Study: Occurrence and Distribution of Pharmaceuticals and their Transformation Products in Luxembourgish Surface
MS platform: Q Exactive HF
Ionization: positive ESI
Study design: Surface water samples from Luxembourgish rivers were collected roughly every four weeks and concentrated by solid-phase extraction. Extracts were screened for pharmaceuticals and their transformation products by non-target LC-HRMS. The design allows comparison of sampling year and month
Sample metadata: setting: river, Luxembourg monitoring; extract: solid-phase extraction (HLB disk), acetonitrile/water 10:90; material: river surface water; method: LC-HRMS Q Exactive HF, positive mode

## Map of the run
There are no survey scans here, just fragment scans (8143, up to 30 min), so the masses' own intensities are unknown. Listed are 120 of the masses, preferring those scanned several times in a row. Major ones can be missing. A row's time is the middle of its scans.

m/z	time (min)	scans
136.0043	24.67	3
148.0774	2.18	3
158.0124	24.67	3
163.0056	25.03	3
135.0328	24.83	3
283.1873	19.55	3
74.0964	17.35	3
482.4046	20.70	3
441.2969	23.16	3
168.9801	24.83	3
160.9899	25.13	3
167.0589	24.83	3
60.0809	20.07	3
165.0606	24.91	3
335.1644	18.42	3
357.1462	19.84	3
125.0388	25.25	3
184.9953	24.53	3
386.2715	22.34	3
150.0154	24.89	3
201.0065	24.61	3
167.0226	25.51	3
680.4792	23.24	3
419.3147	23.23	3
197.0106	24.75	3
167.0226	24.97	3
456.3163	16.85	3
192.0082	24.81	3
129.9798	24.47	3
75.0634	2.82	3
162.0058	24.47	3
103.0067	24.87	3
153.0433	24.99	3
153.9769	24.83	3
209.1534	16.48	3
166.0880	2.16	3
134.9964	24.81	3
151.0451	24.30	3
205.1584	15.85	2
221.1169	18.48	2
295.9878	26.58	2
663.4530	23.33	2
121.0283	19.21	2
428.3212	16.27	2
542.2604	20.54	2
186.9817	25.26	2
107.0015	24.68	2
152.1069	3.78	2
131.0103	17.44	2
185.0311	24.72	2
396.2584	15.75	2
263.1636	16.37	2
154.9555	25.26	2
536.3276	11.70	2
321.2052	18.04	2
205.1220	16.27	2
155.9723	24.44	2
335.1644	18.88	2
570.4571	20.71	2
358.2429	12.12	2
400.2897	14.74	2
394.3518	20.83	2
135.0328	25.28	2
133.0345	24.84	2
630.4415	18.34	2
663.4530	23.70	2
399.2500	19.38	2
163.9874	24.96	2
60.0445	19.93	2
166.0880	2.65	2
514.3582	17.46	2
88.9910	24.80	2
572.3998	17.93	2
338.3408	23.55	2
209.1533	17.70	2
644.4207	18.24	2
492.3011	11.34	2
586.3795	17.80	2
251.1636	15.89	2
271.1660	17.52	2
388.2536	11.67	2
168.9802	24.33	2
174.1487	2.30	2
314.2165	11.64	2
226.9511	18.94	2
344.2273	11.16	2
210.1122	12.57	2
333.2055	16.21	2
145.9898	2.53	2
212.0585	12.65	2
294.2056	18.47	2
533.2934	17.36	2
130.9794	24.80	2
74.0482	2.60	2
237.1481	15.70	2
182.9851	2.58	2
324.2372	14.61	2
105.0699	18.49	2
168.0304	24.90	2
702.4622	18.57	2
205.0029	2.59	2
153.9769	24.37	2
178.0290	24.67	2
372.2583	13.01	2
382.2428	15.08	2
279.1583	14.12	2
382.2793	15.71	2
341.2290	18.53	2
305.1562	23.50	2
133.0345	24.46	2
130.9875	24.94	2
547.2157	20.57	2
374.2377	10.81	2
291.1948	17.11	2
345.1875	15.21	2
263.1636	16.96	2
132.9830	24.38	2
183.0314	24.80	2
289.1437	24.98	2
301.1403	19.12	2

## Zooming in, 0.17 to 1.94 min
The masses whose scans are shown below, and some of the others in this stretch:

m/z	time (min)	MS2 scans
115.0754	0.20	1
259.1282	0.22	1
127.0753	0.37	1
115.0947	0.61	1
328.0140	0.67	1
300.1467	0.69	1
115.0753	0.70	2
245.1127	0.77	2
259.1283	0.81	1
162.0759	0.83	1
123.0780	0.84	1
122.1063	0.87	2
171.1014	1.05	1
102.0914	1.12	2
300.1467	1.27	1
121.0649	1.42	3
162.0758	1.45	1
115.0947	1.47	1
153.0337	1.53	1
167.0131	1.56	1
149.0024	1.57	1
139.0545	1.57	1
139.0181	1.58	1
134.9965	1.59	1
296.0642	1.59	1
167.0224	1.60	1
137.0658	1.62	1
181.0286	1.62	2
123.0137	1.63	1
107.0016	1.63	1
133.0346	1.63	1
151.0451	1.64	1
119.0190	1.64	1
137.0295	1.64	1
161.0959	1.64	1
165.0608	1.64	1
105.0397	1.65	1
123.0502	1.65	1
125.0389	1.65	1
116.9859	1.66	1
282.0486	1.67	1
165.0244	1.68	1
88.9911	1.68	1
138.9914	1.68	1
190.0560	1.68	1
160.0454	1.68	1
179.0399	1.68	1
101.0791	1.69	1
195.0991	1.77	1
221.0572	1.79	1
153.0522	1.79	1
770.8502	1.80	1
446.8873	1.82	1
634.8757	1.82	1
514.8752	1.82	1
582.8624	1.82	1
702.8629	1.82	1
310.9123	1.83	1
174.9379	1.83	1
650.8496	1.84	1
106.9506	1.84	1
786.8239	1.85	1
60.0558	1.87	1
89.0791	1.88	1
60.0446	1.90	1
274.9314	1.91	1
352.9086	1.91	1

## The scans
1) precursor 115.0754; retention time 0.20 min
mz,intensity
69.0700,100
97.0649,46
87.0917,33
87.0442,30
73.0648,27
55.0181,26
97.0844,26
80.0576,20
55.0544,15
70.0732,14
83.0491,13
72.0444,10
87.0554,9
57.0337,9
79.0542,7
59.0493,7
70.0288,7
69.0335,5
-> Likely formula C6H10O2 ([M+H]+, ion C6H11O2+). Estimated probability 0.97.
Chance of each structure for C6H10O2 [M+H]+: Caprolactone, O=C1CCCCCO1 0.26; 3-hexenoic acid, CCC=CCC(=O)O 0.09; 5-Hexanolide, CC1CCCC(=O)O1 0.04; 4-Methyl-2-pentenoic acid, CC(C)C=CC(=O)O 0.04; not listed 0.57
Annotated peaks: 97.0649 C6H9O+ (loss of H2O); 87.0442 C4H7O2+ (loss of C2H4); 83.0491 C5H7O+ (loss of CH4O); 79.0542 C6H7+ (loss of 2 H2O); 73.0648 C4H9O+ (loss of C2H2O); 69.0700 C5H9+ (loss of CH2O2); 69.0335 C4H5O+ (loss of C2H6O); 59.0493 C3H7O+ (loss of C3H4O); 57.0337 C3H5O+ (loss of C3H6O); 55.0544 C4H7+ (loss of C2H4O2); 55.0181 C3H3O+ (loss of C3H8O)

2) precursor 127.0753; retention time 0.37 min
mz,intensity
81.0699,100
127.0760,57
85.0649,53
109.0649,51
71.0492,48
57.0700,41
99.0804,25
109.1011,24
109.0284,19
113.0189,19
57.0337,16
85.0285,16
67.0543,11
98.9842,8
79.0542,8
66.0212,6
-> Ion formula C7H11O2+; adduct and structure open. Estimated probability 1.00.
Annotated peaks: 127.0760 precursor; 109.0649 C7H9O+ (loss of H2O); 99.0804 C6H11O+ (loss of CO); 85.0649 C5H9O+ (loss of C2H2O); 85.0285 C4H5O2+ (loss of C3H6); 81.0699 C6H9+ (loss of CH2O2); 79.0542 C6H7+ (loss of CH4O2); 71.0492 C4H7O+ (loss of C3H4O); 67.0543 C5H7+ (loss of C2H4O2); 57.0700 C4H9+ (loss of C3H2O2); 57.0337 C3H5O+ (loss of C4H6O)

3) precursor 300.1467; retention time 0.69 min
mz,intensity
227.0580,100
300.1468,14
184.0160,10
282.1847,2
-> Best structure, with high confidence: Metoclopramide, CCN(CC)CCNC(=O)c1cc(Cl)c(N)cc1OC (C14H22ClN3O2, [M+H]+). Estimated probability 0.96. Likely class: Benzene and substituted derivatives.
Chance of each structure for C14H22ClN3O2 [M+H]+: Metoclopramide, CCN(CC)CCNC(=O)c1cc(Cl)c(N)cc1OC 0.96; not listed 0.04
Annotated peaks: 300.1468 precursor; 227.0580 C10H12ClN2O2+ from *CCNC(=O)c1cc(Cl)c(N)cc1OC; 184.0160 C8H7ClNO2+ from *C(=O)c1cc(Cl)c(N)cc1OC

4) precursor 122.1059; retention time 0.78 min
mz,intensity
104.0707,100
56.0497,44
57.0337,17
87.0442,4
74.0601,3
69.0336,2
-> Not annotated.

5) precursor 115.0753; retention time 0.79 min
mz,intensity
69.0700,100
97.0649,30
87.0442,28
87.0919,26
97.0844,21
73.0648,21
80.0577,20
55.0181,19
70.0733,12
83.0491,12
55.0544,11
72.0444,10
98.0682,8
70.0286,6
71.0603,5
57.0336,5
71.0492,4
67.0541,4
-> Likely formula C6H10O2 ([M+H]+, ion C6H11O2+). Estimated probability 0.97.
Chance of each structure for C6H10O2 [M+H]+: Caprolactone, O=C1CCCCCO1 0.26; 3-hexenoic acid, CCC=CCC(=O)O 0.09; 5-Hexanolide, CC1CCCC(=O)O1 0.04; 4-Methyl-2-pentenoic acid, CC(C)C=CC(=O)O 0.04; not listed 0.57
Annotated peaks: 97.0649 C6H9O+ (loss of H2O); 87.0442 C4H7O2+ (loss of C2H4); 83.0491 C5H7O+ (loss of CH4O); 73.0648 C4H9O+ (loss of C2H2O); 71.0492 C4H7O+ (loss of C2H4O); 69.0700 C5H9+ (loss of CH2O2); 67.0541 C5H7+ (loss of CH4O2); 57.0336 C3H5O+ (loss of C3H6O); 55.0544 C4H7+ (loss of C2H4O2); 55.0181 C3H3O+ (loss of C3H8O)

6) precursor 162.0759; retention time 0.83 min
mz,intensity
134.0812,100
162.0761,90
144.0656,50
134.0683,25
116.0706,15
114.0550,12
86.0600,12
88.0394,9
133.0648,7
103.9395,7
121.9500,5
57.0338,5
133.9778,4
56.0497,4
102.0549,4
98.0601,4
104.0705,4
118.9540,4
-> Likely formula C6H11NO4 ([M+H]+, ion C6H12NO4+). Estimated probability 0.75.
Annotated peaks: 162.0761 precursor; 144.0656 C6H10NO3+ (loss of H2O); 134.0812 C5H12NO3+ (loss of CO); 116.0706 C5H10NO2+ (loss of CH2O2); 114.0550 C5H8NO2+ (loss of CH4O2); 88.0394 C3H6NO2+ (loss of C3H6O2); 86.0600 C4H8NO+ (loss of C2H4O3); 57.0338 C3H5O+

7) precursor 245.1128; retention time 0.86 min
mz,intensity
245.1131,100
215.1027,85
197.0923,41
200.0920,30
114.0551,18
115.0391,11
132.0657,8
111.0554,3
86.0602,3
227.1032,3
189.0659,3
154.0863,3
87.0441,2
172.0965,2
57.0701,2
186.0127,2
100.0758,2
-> Ion C10H17N2O5+; neutral C10H16N2O5, RDBE 4; structure open.
Annotated peaks: 245.1131 precursor; 215.1027 C9H15N2O4+ (loss of CH2O); 200.0920 C9H14NO4+ (loss of CH3NO); 197.0923 C9H13N2O3+ (loss of CH4O2); 132.0657 C5H10NO3+; 115.0391 C5H7O3+; 114.0551 C5H8NO2+

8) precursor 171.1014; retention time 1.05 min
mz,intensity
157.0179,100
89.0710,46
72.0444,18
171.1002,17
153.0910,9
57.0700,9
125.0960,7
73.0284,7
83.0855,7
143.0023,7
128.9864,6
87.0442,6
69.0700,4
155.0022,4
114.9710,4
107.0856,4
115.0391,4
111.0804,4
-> Tentative composition C9H15O3+. Another ion of the same compound would help confirm this.

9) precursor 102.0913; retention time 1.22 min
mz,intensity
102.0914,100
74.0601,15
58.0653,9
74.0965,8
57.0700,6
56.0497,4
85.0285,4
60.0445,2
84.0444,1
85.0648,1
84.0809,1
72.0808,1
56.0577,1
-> Ion formula C5H12NO+; adduct and structure open. Estimated probability 1.00. Likely class: Carboxylic acids and derivatives.
Annotated peaks: 102.0914 precursor; 85.0648 C5H9O+ (loss of NH3); 84.0809 C5H10N+ (loss of H2O); 74.0965 C4H12N+ (loss of CO); 74.0601 C3H8NO+ (loss of C2H4); 72.0808 C4H10N+ (loss of CH2O); 60.0445 C2H6NO+ (loss of C3H6); 58.0653 C3H8N+ (loss of C2H4O); 57.0700 C4H9+ (loss of CH3NO); 56.0497 C3H6N+ (loss of C2H6O)

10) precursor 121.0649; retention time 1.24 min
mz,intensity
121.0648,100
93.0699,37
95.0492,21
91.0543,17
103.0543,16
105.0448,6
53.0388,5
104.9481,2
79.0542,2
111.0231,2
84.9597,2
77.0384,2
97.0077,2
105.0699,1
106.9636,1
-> Ion formula C8H9O+; adduct and structure open. Estimated probability 1.00.
Annotated peaks: 121.0648 precursor; 103.0543 C8H7+ (loss of H2O); 95.0492 C6H7O+ (loss of C2H2); 93.0699 C7H9+ (loss of CO); 91.0543 C7H7+ (loss of CH2O); 79.0542 C6H7+ (loss of C2H2O); 77.0384 C6H5+ (loss of C2H4O); 53.0388 C4H5+ (loss of C4H4O)

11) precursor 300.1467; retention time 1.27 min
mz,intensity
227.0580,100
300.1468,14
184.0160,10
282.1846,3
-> Best structure, with high confidence: Metoclopramide, CCN(CC)CCNC(=O)c1cc(Cl)c(N)cc1OC (C14H22ClN3O2, [M+H]+). Estimated probability 0.96. Likely class: Benzene and substituted derivatives.
Chance of each structure for C14H22ClN3O2 [M+H]+: Metoclopramide, CCN(CC)CCNC(=O)c1cc(Cl)c(N)cc1OC 0.96; not listed 0.04
Annotated peaks: 300.1468 precursor; 227.0580 C10H12ClN2O2+ from *CCNC(=O)c1cc(Cl)c(N)cc1OC; 184.0160 C8H7ClNO2+ from *C(=O)c1cc(Cl)c(N)cc1OC

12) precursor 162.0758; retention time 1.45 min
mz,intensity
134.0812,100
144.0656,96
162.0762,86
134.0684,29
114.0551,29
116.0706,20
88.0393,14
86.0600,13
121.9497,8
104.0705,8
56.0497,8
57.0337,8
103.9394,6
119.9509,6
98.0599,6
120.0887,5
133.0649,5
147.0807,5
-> Likely formula C6H11NO4 ([M+H]+, ion C6H12NO4+). Estimated probability 0.76.
Annotated peaks: 162.0762 precursor; 144.0656 C6H10NO3+ (loss of H2O); 134.0812 C5H12NO3+ (loss of CO); 116.0706 C5H10NO2+ (loss of CH2O2); 114.0551 C5H8NO2+ (loss of CH4O2); 104.0705 C4H10NO2+ (loss of C2H2O2); 98.0599 C5H8NO+ (loss of CH2O2 + H2O); 88.0393 C3H6NO2+ (loss of C3H6O2); 86.0600 C4H8NO+ (loss of C2H4O3); 57.0337 C3H5O+; 56.0497 C3H6N+

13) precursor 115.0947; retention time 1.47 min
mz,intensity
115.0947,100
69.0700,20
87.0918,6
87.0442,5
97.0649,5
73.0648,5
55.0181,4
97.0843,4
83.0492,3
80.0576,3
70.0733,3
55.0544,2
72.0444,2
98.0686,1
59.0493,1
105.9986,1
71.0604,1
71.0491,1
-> Precursor loses H2O to 97.0843, H2O + NH3 to 80.0576.

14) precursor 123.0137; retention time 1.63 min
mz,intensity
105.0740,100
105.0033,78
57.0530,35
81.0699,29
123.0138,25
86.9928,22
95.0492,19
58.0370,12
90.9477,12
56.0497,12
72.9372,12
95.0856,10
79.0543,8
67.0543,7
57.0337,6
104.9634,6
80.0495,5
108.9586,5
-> Precursor loses H2O to 105.0033, 2 H2O to 86.9928.

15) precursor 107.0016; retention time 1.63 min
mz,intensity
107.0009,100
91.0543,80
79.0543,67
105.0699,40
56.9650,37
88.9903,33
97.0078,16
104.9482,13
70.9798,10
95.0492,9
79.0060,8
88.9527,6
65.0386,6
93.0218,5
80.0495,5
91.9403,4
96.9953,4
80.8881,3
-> Precursor loses H2O to 88.9903, CO to 79.0060, 2 H2O to 70.9798.

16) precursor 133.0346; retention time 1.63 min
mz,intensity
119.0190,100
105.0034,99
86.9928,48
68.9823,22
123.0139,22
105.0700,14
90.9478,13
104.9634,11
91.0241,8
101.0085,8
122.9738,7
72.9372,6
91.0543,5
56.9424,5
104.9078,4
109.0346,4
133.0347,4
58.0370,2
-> Reads as magnesium adduct ion (MgC3H9O4+). Estimated probability 0.97.

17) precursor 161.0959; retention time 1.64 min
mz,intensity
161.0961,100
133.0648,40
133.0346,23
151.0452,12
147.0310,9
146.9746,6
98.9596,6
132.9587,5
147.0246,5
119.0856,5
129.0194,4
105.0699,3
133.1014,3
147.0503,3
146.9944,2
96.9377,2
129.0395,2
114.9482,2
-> Ion formula C11H13O+; adduct and structure open.

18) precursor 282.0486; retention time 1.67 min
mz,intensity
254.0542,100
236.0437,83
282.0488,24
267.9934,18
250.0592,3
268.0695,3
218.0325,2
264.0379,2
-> Candidate ion formulas, none certain: C7H13N3O7P+, score 0.32; C12H9N3NaO4+, score 0.21; C8H13ClN3O6+, score 0.14. Precursor loses CO to 254.0542, CH2O2 to 236.0437.

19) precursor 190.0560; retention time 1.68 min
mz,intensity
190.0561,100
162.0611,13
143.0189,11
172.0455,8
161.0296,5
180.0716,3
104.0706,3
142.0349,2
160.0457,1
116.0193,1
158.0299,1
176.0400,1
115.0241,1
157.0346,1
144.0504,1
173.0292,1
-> Precursor loses H2O to 172.0455, CO to 162.0611, CH2O to 160.0457.

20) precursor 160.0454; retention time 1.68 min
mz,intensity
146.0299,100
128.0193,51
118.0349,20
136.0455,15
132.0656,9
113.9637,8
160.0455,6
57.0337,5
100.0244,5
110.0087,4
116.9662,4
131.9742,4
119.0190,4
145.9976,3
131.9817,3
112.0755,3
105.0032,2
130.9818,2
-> Precursor loses CH4O to 128.0193, C2H2O to 118.0349.

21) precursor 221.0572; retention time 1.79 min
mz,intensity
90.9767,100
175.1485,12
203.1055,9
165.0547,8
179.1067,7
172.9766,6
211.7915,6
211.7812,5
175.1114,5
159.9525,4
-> Ion formula C10H14KO3+; adduct and structure open. Another ion of the same compound would help confirm this.

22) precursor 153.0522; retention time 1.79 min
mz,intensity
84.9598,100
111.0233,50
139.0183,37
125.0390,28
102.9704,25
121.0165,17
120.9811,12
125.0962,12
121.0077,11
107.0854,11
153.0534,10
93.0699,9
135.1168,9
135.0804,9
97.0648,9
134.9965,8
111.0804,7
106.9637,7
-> Tentative composition C6H10NaO3+. Another ion of the same compound would help confirm this. Some main peaks are unassigned, so the spectrum may be mixed.

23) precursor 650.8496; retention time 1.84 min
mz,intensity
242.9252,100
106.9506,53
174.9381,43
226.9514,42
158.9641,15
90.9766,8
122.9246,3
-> Reads as inorganic or metal-containing ion. Estimated probability 0.80.

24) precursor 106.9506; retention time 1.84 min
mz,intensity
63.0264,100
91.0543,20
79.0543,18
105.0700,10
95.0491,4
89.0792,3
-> No confident match or formula.

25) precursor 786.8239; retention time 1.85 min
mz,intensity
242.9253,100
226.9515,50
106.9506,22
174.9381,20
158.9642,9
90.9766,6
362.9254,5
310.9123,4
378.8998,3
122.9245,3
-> Reads as salt cluster ion (C11H7O18F6Na9K+). Estimated probability 0.91.

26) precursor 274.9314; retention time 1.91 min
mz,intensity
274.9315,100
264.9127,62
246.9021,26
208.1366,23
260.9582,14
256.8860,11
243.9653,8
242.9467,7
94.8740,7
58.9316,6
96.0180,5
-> Reads as inorganic or metal-containing ion. Estimated probability 0.65.

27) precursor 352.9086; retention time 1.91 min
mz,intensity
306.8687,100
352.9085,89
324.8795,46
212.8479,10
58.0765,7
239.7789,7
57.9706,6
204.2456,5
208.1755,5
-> Reads as inorganic or metal-containing ion. Estimated probability 0.65.

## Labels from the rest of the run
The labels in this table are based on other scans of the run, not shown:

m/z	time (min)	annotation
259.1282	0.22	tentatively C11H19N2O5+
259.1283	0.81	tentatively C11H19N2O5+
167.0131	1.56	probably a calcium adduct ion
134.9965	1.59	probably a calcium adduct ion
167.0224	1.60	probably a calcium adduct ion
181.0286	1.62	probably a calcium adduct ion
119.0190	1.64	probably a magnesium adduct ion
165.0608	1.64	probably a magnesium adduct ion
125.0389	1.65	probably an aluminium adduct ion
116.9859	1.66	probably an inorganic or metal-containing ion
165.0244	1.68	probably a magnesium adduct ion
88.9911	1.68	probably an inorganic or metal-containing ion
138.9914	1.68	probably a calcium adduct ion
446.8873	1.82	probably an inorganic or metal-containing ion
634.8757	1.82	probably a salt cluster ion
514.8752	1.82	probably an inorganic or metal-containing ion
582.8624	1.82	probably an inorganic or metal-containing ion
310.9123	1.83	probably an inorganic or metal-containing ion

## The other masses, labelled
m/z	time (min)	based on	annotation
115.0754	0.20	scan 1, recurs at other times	probably C6H10O2 [M+H]+ (perhaps background, or a peak's tail)
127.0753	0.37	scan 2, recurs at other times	C7H11O2+ (perhaps background, or a peak's tail)
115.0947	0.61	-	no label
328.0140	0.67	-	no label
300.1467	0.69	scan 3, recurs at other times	Metoclopramide, C14H22ClN3O2 [M+H]+ (perhaps background, or a peak's tail)
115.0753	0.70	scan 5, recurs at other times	probably C6H10O2 [M+H]+ (perhaps background, or a peak's tail)
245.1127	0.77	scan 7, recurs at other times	C10H17N2O5+ (perhaps background, or a peak's tail)
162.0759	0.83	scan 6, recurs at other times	probably C6H11NO4 [M+H]+ (perhaps background, or a peak's tail)
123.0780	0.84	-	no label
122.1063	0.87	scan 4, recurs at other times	no label (perhaps background, or a peak's tail)
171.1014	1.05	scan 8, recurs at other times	tentatively C9H15O3+ (perhaps background, or a peak's tail)
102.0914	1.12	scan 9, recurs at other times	C5H12NO+ (perhaps background, or a peak's tail)
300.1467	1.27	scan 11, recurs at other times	Metoclopramide, C14H22ClN3O2 [M+H]+ (perhaps background, or a peak's tail)
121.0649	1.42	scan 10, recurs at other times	C8H9O+ (perhaps background, or a peak's tail)
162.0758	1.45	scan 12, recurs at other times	probably C6H11NO4 [M+H]+ (perhaps background, or a peak's tail)
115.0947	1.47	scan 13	no label
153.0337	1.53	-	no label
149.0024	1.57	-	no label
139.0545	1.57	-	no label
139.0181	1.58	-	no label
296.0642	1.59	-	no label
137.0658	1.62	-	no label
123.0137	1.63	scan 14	no label
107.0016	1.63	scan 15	no label
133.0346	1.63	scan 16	probably a magnesium adduct ion
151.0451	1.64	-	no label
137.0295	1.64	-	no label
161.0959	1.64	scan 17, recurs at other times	probably C11H13O+ (perhaps background, or a peak's tail)
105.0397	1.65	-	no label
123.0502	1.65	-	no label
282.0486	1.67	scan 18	no label
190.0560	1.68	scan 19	no label
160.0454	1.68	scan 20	no label
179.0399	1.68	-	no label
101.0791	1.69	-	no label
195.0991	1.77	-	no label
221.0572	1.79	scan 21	probably C10H14KO3+
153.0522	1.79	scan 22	tentatively C6H10NaO3+ (the spectrum may be mixed)
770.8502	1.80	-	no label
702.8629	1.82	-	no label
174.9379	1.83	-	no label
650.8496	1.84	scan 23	probably an inorganic or metal-containing ion
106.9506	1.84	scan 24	no label
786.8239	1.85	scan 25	probably a salt cluster ion
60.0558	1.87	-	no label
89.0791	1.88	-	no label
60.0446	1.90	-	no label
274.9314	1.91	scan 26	probably an inorganic or metal-containing ion
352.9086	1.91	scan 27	probably an inorganic or metal-containing ion